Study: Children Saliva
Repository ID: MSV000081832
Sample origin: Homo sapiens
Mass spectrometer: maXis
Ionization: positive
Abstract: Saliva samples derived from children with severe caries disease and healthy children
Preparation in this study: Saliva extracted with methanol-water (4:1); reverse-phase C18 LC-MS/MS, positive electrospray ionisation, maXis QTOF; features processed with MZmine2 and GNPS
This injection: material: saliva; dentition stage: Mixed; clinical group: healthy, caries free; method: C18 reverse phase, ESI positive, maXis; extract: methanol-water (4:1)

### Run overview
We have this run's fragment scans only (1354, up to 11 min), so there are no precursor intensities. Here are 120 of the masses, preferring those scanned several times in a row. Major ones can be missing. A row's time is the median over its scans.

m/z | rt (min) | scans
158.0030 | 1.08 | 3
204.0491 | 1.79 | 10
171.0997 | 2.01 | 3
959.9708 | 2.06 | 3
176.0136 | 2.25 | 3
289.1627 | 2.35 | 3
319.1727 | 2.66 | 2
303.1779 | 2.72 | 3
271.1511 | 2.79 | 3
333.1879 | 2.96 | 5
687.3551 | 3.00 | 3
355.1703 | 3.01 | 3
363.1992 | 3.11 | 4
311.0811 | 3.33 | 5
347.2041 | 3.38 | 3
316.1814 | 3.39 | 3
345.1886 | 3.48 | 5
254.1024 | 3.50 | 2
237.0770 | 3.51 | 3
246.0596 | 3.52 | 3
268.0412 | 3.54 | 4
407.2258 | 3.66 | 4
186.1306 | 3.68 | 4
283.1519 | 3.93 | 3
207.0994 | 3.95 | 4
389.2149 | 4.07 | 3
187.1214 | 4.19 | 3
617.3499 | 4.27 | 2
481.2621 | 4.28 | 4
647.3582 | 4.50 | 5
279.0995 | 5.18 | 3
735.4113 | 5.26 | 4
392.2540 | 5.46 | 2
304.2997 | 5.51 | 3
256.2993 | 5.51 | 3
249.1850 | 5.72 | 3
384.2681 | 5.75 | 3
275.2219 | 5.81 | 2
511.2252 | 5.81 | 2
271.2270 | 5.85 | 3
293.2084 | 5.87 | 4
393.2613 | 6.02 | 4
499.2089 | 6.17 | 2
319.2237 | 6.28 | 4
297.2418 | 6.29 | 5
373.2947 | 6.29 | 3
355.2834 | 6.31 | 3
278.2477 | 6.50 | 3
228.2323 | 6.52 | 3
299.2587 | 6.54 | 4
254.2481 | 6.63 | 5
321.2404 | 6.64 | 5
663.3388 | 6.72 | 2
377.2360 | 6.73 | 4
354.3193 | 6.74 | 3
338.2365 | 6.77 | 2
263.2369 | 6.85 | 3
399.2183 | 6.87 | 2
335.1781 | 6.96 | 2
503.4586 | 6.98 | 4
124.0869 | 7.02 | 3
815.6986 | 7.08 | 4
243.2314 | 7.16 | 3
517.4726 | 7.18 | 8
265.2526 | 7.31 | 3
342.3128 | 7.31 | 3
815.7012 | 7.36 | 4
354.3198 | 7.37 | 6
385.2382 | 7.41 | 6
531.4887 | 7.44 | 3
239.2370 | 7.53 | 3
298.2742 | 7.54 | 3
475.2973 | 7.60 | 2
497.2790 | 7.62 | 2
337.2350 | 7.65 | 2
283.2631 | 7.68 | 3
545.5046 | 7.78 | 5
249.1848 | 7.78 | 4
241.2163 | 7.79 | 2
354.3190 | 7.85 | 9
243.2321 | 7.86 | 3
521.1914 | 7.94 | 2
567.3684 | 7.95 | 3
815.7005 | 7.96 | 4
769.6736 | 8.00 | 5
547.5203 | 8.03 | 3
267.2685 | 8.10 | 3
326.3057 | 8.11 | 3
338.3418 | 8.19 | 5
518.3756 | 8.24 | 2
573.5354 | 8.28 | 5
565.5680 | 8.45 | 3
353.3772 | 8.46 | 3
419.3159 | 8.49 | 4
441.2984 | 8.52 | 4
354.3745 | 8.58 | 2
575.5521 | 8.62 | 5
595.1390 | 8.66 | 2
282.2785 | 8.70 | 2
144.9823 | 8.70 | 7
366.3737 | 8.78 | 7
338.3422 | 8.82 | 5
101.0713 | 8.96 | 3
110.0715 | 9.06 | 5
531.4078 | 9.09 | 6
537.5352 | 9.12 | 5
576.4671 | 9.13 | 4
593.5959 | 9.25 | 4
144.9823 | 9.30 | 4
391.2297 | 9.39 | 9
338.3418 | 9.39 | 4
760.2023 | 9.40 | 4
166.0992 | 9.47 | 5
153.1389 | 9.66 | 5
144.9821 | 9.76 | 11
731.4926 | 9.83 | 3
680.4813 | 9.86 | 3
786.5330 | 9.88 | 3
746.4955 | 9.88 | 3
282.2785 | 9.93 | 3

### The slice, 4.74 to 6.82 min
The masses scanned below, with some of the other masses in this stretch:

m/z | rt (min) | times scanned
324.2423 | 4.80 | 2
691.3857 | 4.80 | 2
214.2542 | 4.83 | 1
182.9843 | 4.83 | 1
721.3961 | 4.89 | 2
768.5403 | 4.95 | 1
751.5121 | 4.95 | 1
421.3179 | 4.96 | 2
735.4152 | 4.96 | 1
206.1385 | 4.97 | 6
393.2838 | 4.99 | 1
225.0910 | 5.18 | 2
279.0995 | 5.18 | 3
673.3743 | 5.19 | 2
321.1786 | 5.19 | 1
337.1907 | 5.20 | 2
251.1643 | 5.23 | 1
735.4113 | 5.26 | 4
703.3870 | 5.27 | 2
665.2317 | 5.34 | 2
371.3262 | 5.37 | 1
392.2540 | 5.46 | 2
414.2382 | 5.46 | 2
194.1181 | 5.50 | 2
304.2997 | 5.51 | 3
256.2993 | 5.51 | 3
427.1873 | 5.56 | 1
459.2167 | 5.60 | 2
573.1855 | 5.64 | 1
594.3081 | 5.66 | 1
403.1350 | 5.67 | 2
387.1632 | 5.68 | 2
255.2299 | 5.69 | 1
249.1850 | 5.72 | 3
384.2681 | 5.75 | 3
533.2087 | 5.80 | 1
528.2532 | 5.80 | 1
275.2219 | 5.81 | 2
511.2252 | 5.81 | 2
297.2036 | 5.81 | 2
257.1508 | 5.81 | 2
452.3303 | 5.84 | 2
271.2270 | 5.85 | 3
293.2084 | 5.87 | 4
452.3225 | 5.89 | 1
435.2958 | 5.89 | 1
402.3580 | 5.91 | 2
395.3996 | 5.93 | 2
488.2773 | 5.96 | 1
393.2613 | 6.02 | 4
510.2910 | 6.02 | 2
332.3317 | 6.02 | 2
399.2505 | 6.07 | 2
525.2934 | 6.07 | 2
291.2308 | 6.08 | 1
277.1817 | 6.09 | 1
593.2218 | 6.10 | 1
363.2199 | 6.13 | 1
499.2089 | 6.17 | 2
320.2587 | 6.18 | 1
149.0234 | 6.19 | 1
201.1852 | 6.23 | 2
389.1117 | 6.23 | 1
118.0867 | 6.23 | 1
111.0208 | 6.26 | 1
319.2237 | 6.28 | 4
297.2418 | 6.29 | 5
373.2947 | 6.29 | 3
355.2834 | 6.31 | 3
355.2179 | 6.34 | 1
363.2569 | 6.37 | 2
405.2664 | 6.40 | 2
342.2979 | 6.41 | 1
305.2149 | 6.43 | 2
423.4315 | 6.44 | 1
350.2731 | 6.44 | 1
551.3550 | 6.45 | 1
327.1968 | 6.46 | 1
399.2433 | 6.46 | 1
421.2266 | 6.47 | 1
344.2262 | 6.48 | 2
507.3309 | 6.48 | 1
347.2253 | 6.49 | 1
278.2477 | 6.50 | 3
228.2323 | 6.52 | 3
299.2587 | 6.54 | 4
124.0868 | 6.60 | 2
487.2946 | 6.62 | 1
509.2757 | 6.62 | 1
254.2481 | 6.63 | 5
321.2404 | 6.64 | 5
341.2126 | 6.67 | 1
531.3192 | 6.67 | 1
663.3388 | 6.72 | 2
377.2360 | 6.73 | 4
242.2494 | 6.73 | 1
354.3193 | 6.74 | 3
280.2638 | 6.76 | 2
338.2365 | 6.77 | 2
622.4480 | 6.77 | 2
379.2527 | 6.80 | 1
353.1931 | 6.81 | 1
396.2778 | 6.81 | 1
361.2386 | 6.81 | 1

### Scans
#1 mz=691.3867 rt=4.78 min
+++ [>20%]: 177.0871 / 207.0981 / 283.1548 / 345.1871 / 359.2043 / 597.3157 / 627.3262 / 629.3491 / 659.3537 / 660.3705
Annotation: C42H51N4O5+; most likely C42H50N4O5 as [M+H]+. No structure assigned. A better scan would help confirm this.
Annotated peaks:
177.0871 = C6H13N2O4+
207.0981 = C7H15N2O5+
345.1871 = C24H25O2+
597.3157 = C36H43N3O5+•
629.3491 = C40H45N4O3+ (loss of C2H6O2)
660.3705 = C41H48N4O4+•
Structure candidates for C42H50N4O5 [M+H]+, most likely first:
CCC12CC3CC4(CN5CCC67C(=C(C(=O)OC)CC8(CCOC48)C56)Nc4ccccc47)CN4c5ccccc5C5(CCN(CC(O)C1O)C25)C34, p=0.21
not listed, p=0.79

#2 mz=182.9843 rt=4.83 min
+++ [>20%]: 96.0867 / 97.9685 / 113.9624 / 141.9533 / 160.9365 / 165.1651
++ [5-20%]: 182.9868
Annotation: Reads as inorganic or metal-containing ion.

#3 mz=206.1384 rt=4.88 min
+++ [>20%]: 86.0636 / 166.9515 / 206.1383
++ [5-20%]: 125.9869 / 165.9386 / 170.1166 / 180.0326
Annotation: Best ion formula, uncertain: C9H20NO4+.

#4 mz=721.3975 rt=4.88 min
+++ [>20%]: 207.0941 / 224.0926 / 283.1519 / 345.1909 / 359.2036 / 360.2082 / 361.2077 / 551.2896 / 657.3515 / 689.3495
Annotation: Best ion formula, uncertain: C43H53N4O6+. A better scan would help confirm this.
Annotated peaks:
224.0926 = C11H14NO4+
345.1909 = C18H25N4O3+
359.2036 = C16H29N3O6+•
657.3515 = C42H47N3O4+•
689.3495 = C42H47N3O6+•

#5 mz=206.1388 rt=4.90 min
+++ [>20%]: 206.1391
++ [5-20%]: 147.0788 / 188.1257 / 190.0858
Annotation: Best ion formula, uncertain: C9H20NO4+.

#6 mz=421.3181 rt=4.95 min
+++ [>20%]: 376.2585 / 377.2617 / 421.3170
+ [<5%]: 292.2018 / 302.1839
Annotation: Losses from the precursor: C2H7N to 376.2585. Formula candidates: C23H41N4O3+, score 0.15. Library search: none.

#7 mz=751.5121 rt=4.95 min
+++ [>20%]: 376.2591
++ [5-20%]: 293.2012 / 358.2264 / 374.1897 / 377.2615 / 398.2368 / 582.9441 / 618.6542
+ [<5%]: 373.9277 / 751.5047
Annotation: Best ion formula, uncertain: C42H67N6O6+. Another ion of the same compound would help confirm this.
Annotated peaks:
293.2012 = C20H25N2+
358.2264 = C24H28N3+
374.1897 = C28H24N+
376.2591 = C21H34N3O3+
398.2368 = C18H32N5O5+
751.5047 = C42H67N6O6+ precursor

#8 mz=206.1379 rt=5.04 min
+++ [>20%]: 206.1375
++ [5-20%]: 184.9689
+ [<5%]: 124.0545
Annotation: Best ion formula, uncertain: C9H20NO4+. A better scan would help confirm this.

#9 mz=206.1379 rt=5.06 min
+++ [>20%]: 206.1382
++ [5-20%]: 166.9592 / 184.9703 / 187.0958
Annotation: Best ion formula, uncertain: C9H20NO4+. A better scan would help confirm this.

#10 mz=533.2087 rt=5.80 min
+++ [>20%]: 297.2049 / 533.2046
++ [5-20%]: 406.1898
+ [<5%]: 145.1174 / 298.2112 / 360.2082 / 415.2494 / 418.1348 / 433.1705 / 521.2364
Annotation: Best ion formula, uncertain: C29H35NaO6P+. Another ion of the same compound would help confirm this.

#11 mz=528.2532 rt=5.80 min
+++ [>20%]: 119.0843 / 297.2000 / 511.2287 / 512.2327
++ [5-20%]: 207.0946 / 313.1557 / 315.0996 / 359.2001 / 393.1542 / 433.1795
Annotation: Best ion formula, uncertain: C29H39NO6P+. Another ion of the same compound would help confirm this.
Annotated peaks:
119.0843 = C9H11+
313.1557 = C16H26O4P+
315.0996 = C14H20O6P+

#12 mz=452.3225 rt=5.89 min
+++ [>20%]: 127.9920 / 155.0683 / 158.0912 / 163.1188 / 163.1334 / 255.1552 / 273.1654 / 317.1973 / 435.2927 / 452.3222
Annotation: Composition C22H46NO8+; not identified further. Another ion of the same compound would help confirm this. Much of the strong signal is not assigned to this ion.

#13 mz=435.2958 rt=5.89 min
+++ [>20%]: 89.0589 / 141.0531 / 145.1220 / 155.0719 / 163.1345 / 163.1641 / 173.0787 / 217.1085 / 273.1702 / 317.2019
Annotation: Composition C22H43O8+; not identified further. Much of the strong signal is not assigned to this ion.

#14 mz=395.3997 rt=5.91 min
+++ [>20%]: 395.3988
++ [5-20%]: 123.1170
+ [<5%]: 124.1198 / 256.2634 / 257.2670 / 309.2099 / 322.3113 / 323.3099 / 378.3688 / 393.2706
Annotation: Composition C25H51N2O+; not identified further.
Annotated peaks:
123.1170 = C9H15+
256.2634 = C16H34NO+
322.3113 = C21H40NO+ (loss of C4H11N)
395.3988 = C25H51N2O+ precursor
Structure candidates for C25H50N2O [M+H]+, most likely first:
N-(2,2,6,6-tetramethylpiperidin-4-yl)hexadecanamide, CCCCCCCCCCCCCCCC(=O)NC1CC(C)(C)NC(C)(C)C1, p=0.12
CCC(C)(CC)CC(C)(C(=O)NC1CC(C)(C)NC(C)(C)C1)C(C)(CC)CC, p=0.09
not listed, p=0.79

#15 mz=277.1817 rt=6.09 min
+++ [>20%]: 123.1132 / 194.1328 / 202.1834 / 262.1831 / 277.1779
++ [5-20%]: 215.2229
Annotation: Best ion formula, uncertain: C17H25O3+. A better scan would help confirm this. Much of the strong signal is not assigned to this ion.

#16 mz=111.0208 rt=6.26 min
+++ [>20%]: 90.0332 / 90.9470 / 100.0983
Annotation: Best ion formula, uncertain: C2H8O3P+.

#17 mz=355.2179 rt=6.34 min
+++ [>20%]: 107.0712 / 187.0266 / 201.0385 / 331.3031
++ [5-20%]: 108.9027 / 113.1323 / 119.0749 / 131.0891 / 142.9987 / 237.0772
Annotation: Low-mass fragments fit 113.1323 C8H17+. Formula: undetermined. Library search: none.

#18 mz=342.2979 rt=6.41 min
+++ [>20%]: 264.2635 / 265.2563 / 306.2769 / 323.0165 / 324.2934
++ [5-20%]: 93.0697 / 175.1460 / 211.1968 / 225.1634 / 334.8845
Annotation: Losses from the precursor: 2 H2O to 306.2769. Low-mass fragments fit 93.0697 C7H9+. Formula: undetermined. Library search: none.

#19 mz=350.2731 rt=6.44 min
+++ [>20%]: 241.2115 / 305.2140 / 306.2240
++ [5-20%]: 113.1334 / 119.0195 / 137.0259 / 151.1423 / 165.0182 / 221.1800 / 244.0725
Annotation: Losses from the precursor: C2H7N to 305.2140. Low-mass fragments fit 113.1334 C8H17+. Formula candidates: C18H40NO3S+, score 0.08. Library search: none.

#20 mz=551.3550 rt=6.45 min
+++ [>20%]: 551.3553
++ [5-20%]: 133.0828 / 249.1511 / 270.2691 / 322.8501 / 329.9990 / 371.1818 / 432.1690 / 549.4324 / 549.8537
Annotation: Best ion formula, uncertain: C29H52NaO8+. Another ion of the same compound would help confirm this.

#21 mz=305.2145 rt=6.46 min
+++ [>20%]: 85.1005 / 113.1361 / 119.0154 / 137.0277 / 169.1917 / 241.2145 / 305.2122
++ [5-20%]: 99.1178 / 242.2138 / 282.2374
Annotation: C16H33O3S+; most likely C16H32O3S as [M+H]+. No structure assigned. A better scan would help confirm this.
Annotated peaks:
85.1005 = C6H13+
99.1178 = C7H15+
119.0154 = C4H7O2S+
137.0277 = C4H9O3S+
241.2145 = C15H29O2+ (loss of CH4OS)
305.2122 = C16H33O3S+ precursor

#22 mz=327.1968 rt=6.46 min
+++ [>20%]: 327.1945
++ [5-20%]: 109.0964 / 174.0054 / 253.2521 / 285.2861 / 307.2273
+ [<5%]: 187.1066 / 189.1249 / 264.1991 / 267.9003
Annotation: Elutes with scan 21, and together they fit one molecule, C16H32O3S, as [M+H]+ there and [M+Na]+ here. From this scan alone: Best ion formula, uncertain: C21H27O3+. A better scan would help confirm this.

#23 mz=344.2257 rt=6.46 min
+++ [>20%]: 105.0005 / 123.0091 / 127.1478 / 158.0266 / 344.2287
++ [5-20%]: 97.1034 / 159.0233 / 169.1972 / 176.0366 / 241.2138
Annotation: Best ion formula, uncertain: C18H34NO3S+.
Annotated peaks:
105.0005 = C3H5O2S+
127.1478 = C9H19+
158.0266 = C6H8NO2S+
176.0366 = C6H10NO3S+
344.2287 = C18H34NO3S+ precursor

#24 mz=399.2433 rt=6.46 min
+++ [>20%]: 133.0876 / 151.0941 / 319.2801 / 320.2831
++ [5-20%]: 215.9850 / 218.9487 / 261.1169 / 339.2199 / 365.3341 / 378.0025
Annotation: Best ion formula, uncertain: C18H39O7S+. A better scan would help confirm this. Much of the strong signal is not assigned to this ion.

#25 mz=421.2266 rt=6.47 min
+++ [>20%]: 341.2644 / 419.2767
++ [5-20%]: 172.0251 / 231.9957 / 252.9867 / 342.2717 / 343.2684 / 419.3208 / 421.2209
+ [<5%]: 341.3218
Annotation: Best ion formula, uncertain: C18H38NaO7S+. Another ion of the same compound would help confirm this.
Annotated peaks:
341.2644 = C18H38NaO4+ (loss of SO3)
421.2209 = C18H38NaO7S+ precursor

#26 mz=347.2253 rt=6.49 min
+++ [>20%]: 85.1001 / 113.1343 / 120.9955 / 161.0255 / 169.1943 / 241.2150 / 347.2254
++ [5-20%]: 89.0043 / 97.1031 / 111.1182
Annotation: Best ion formula, uncertain: C18H35O4S+.
Annotated peaks:
85.1001 = C6H13+
120.9955 = C3H5O3S+
161.0255 = C6H9O3S+
169.1943 = C12H25+
241.2150 = C15H29O2+
347.2254 = C18H35O4S+ precursor
Structure candidates for C18H34O4S [M+H]+, most likely first:
3-[3-(10-methylundecoxy)-3-oxopropyl]sulfanylpropanoic acid, CC(C)CCCCCCCCCOC(=O)CCSCCC(=O)O, p=0.11
CCC(CC)COC(=O)CCSCCC(=O)OCC(CC)CC, p=0.10
3-(3-dodecan-3-yloxy-3-oxopropyl)sulfanylpropanoic acid, CCCCCCCCCC(CC)OC(=O)CCSCCC(=O)O, p=0.07
3-(3-dodecoxy-3-oxopropyl)sulfanylpropanoic acid, CCCCCCCCCCCCOC(=O)CCSCCC(=O)O, p=0.05
not listed, p=0.67

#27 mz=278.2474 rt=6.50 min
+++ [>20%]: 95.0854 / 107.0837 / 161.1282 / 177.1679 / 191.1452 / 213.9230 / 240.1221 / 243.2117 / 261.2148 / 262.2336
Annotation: Low-mass fragments fit 95.0854 C7H11+. Formula: undetermined. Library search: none.

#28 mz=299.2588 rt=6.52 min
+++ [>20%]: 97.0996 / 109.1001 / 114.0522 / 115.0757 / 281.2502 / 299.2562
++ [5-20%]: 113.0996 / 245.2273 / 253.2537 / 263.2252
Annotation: Composition C18H35O3+; not identified further.

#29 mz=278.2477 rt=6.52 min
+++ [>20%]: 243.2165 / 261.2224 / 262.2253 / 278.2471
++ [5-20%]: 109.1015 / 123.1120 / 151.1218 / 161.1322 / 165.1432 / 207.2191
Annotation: Best ion formula, uncertain: C18H32NO+.

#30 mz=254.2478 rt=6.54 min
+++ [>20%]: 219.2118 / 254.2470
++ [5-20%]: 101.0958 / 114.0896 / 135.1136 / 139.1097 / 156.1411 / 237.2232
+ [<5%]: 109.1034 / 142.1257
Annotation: Composition C16H32NO+; not identified further.

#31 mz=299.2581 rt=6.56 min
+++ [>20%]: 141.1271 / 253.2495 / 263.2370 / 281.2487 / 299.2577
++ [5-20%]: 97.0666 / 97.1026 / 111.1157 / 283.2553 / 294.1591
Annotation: Composition C18H35O3+; not identified further.

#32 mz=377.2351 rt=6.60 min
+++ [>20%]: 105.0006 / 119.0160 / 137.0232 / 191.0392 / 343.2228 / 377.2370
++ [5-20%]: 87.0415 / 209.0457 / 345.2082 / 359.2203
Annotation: Best ion formula, uncertain: C19H37O5S+. A better scan would help confirm this.
Annotated peaks:
105.0006 = C3H5O2S+
119.0160 = C4H7O2S+
137.0232 = C7H5O3+
345.2082 = C18H33O4S+ (loss of CH4O)
377.2370 = C19H37O5S+ precursor

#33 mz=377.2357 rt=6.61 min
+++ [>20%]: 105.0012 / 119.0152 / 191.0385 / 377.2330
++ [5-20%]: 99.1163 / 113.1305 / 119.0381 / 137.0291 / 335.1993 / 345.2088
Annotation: Best ion formula, uncertain: C19H37O5S+. A better scan would help confirm this.
Annotated peaks:
99.1163 = C7H15+
105.0012 = C3H5O2S+
119.0152 = C4H7O2S+
345.2088 = C18H33O4S+ (loss of CH4O)
377.2330 = C19H37O5S+ precursor

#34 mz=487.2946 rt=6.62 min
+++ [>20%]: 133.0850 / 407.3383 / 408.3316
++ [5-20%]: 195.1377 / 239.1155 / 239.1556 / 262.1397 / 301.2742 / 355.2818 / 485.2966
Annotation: [M+H]+ of C22H46O9S; a weak lead is C12-alkyl-5-ethoxy-sulfate, CCCCCCCCCCCCOCCOCCOCCOCCOCCOS(=O)(=O)O or something close to it. Class: Organic sulfuric acids and derivatives. A better scan would help confirm this.
Annotated peaks:
133.0850 = C6H13O3+
195.1377 = C12H19O2+
301.2742 = C18H37O3+
355.2818 = C21H39O4+
407.3383 = C22H47O6+ (loss of SO3)

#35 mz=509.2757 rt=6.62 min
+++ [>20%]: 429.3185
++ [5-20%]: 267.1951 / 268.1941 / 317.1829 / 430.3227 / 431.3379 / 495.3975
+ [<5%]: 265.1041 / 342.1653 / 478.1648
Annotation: Appears at about the same time as scan 34, and the two masses fit one molecule, C22H46O9S, as [M+H]+ there and [M+Na]+ here. [M+Na]+ of C22H46O9S; a weak lead is C12-alkyl-5-ethoxy-sulfate, CCCCCCCCCCCCOCCOCCOCCOCCOCCOS(=O)(=O)O or something close to it. Another ion of the same compound would help confirm this.
Annotated peaks:
267.1951 = C16H27O3+
429.3185 = C22H46NaO6+ (loss of SO3)

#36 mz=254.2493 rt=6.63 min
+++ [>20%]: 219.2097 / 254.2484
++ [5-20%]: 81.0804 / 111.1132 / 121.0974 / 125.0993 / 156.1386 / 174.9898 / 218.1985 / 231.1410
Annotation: Composition C16H32NO+; not identified further. A better scan would help confirm this.

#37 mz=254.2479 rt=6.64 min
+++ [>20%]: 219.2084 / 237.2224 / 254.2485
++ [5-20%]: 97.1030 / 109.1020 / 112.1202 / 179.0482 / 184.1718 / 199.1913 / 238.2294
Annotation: Best ion formula, uncertain: C16H32NO+. A better scan would help confirm this.

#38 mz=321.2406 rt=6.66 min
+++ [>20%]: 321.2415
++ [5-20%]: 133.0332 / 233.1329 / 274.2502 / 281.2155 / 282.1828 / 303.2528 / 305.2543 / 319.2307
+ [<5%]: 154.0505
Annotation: Composition C18H34NaO3+; not identified further. Another ion of the same compound would help confirm this.

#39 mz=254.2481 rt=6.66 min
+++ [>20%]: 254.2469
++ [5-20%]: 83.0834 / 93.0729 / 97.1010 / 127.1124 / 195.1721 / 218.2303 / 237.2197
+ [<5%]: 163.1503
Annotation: Best ion formula, uncertain: C16H32NO+.

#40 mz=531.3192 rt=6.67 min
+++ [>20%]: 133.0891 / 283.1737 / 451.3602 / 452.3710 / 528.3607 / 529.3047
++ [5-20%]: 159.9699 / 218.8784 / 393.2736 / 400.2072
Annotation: Losses from the precursor: SO3 to 451.3602. Formula: undetermined. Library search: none.

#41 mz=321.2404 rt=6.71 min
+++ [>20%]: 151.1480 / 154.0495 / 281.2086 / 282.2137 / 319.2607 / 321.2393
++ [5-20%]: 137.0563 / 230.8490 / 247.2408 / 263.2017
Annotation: Composition C18H34NaO3+; not identified further. Another ion of the same compound would help confirm this.

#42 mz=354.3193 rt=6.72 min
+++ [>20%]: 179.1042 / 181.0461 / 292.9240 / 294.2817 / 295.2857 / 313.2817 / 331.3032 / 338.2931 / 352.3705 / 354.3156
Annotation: Formula: undetermined. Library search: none.

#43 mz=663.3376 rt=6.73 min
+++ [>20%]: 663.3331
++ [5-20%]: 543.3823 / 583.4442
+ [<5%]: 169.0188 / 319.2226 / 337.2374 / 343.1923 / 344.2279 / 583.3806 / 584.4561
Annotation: Losses from the precursor: SO3 to 583.3806. Formula: undetermined. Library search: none.

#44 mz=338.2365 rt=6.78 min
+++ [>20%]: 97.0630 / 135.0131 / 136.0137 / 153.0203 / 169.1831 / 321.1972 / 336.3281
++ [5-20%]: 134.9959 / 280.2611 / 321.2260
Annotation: Best ion formula, uncertain: C16H36NO4S+. A better scan would help confirm this.

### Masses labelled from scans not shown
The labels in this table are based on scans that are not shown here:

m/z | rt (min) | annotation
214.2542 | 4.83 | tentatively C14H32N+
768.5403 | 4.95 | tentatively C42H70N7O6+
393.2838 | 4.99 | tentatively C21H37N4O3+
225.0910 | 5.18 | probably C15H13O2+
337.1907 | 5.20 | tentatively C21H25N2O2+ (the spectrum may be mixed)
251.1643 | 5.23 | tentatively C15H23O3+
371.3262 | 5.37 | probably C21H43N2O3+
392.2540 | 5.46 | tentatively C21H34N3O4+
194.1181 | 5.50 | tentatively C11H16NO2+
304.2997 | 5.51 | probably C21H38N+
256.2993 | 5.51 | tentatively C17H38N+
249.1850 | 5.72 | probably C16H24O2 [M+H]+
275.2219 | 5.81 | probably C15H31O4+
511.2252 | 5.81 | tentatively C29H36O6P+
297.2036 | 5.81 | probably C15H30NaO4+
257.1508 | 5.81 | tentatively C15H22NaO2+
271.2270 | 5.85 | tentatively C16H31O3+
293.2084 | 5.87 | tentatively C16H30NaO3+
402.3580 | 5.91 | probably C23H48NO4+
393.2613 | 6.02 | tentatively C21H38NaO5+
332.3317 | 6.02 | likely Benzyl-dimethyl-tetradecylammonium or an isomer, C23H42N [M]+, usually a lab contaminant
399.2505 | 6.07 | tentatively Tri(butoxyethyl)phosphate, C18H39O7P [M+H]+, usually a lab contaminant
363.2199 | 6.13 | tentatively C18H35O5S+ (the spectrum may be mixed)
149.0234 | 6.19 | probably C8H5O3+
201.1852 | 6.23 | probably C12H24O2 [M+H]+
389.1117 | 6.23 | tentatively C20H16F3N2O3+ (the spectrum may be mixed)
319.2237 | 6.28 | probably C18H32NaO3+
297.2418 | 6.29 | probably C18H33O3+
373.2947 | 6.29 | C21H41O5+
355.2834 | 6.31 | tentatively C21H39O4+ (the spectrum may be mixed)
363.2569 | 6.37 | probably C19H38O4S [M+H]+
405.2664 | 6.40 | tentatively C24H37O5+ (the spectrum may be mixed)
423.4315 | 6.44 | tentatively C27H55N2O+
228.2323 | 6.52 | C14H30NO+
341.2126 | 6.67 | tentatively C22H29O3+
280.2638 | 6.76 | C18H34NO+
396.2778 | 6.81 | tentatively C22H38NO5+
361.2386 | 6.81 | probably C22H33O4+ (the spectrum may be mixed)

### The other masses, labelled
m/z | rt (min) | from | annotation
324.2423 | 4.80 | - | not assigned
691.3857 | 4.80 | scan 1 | probably C42H50N4O5 [M+H]+
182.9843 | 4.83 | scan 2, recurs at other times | probably an inorganic or metal-containing ion (perhaps background, or a peak's tail)
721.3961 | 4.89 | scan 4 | tentatively C43H53N4O6+
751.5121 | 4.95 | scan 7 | tentatively C42H67N6O6+
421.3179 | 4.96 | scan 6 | not assigned
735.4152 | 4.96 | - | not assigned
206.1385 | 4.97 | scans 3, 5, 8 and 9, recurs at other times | tentatively C9H20NO4+ (perhaps background, or a peak's tail)
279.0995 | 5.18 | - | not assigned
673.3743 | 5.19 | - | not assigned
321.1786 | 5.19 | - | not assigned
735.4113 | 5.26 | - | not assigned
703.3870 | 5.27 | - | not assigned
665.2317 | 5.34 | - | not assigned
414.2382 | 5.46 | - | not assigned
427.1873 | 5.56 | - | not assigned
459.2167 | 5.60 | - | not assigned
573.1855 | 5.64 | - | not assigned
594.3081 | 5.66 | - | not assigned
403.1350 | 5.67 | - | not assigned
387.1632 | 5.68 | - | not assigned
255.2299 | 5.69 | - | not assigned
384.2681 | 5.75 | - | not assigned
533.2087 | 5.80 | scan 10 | tentatively C29H35NaO6P+
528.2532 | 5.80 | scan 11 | tentatively C29H39NO6P+
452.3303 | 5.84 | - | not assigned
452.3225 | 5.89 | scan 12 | probably C22H46NO8+ (the spectrum may be mixed)
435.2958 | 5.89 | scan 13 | probably C22H43O8+ (the spectrum may be mixed)
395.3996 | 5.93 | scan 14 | C25H51N2O+
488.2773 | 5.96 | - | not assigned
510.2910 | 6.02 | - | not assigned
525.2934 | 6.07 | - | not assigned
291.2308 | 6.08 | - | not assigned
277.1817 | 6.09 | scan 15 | tentatively C17H25O3+ (the spectrum may be mixed)
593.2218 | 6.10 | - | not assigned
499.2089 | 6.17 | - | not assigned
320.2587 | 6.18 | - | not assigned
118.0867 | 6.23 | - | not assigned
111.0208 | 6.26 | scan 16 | tentatively C2H8O3P+
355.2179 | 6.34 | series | likely an ethoxylated polymer, in a series with steps of C2H4O
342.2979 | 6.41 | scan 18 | not assigned
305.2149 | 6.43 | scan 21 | probably C16H32O3S [M+H]+
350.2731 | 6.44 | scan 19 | not assigned
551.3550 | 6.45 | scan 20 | tentatively C29H52NaO8+
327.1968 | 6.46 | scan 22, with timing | tentatively C21H27O3+, though it may just be [M+Na]+ of the molecule that gives 305.2149 (C16H32O3S)
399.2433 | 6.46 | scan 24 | tentatively C18H39O7S+ (the spectrum may be mixed), in a PEG-type series, so probably a contaminant
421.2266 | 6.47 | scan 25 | tentatively C18H38NaO7S+
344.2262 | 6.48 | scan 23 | tentatively C18H34NO3S+
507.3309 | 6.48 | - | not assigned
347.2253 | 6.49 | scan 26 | tentatively C18H35O4S+
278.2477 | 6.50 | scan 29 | tentatively C18H32NO+
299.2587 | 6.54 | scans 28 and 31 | probably C18H35O3+
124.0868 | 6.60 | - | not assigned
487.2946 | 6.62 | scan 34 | tentatively C12-alkyl-5-ethoxy-sulfate or an isomer, C22H46O9S [M+H]+, usually a lab contaminant
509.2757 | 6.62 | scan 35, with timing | probably [M+Na]+ of the molecule that gives 487.2946 (tentatively C12-alkyl-5-ethoxy-sulfate or an isomer), usually a lab contaminant
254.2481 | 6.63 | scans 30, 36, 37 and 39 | probably C16H32NO+
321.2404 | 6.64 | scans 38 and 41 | probably C18H34NaO3+
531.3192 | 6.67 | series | likely an ethoxylated polymer, in a series with steps of C2H4O
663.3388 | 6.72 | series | likely an ethoxylated polymer, in a series with steps of C2H4O
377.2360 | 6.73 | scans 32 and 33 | tentatively C19H37O5S+
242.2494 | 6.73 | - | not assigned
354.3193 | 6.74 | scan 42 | not assigned
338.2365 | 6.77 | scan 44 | tentatively C16H36NO4S+
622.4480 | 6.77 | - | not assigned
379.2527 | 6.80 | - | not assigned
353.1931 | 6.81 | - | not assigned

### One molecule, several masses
- At 6.62 min, 2 masses probably come from one molecule, tentatively C12-alkyl-5-ethoxy-sulfate or an isomer (C22H46O9S), usually a lab contaminant: 487.2946 [M+H]+ and 509.2757 [M+Na]+.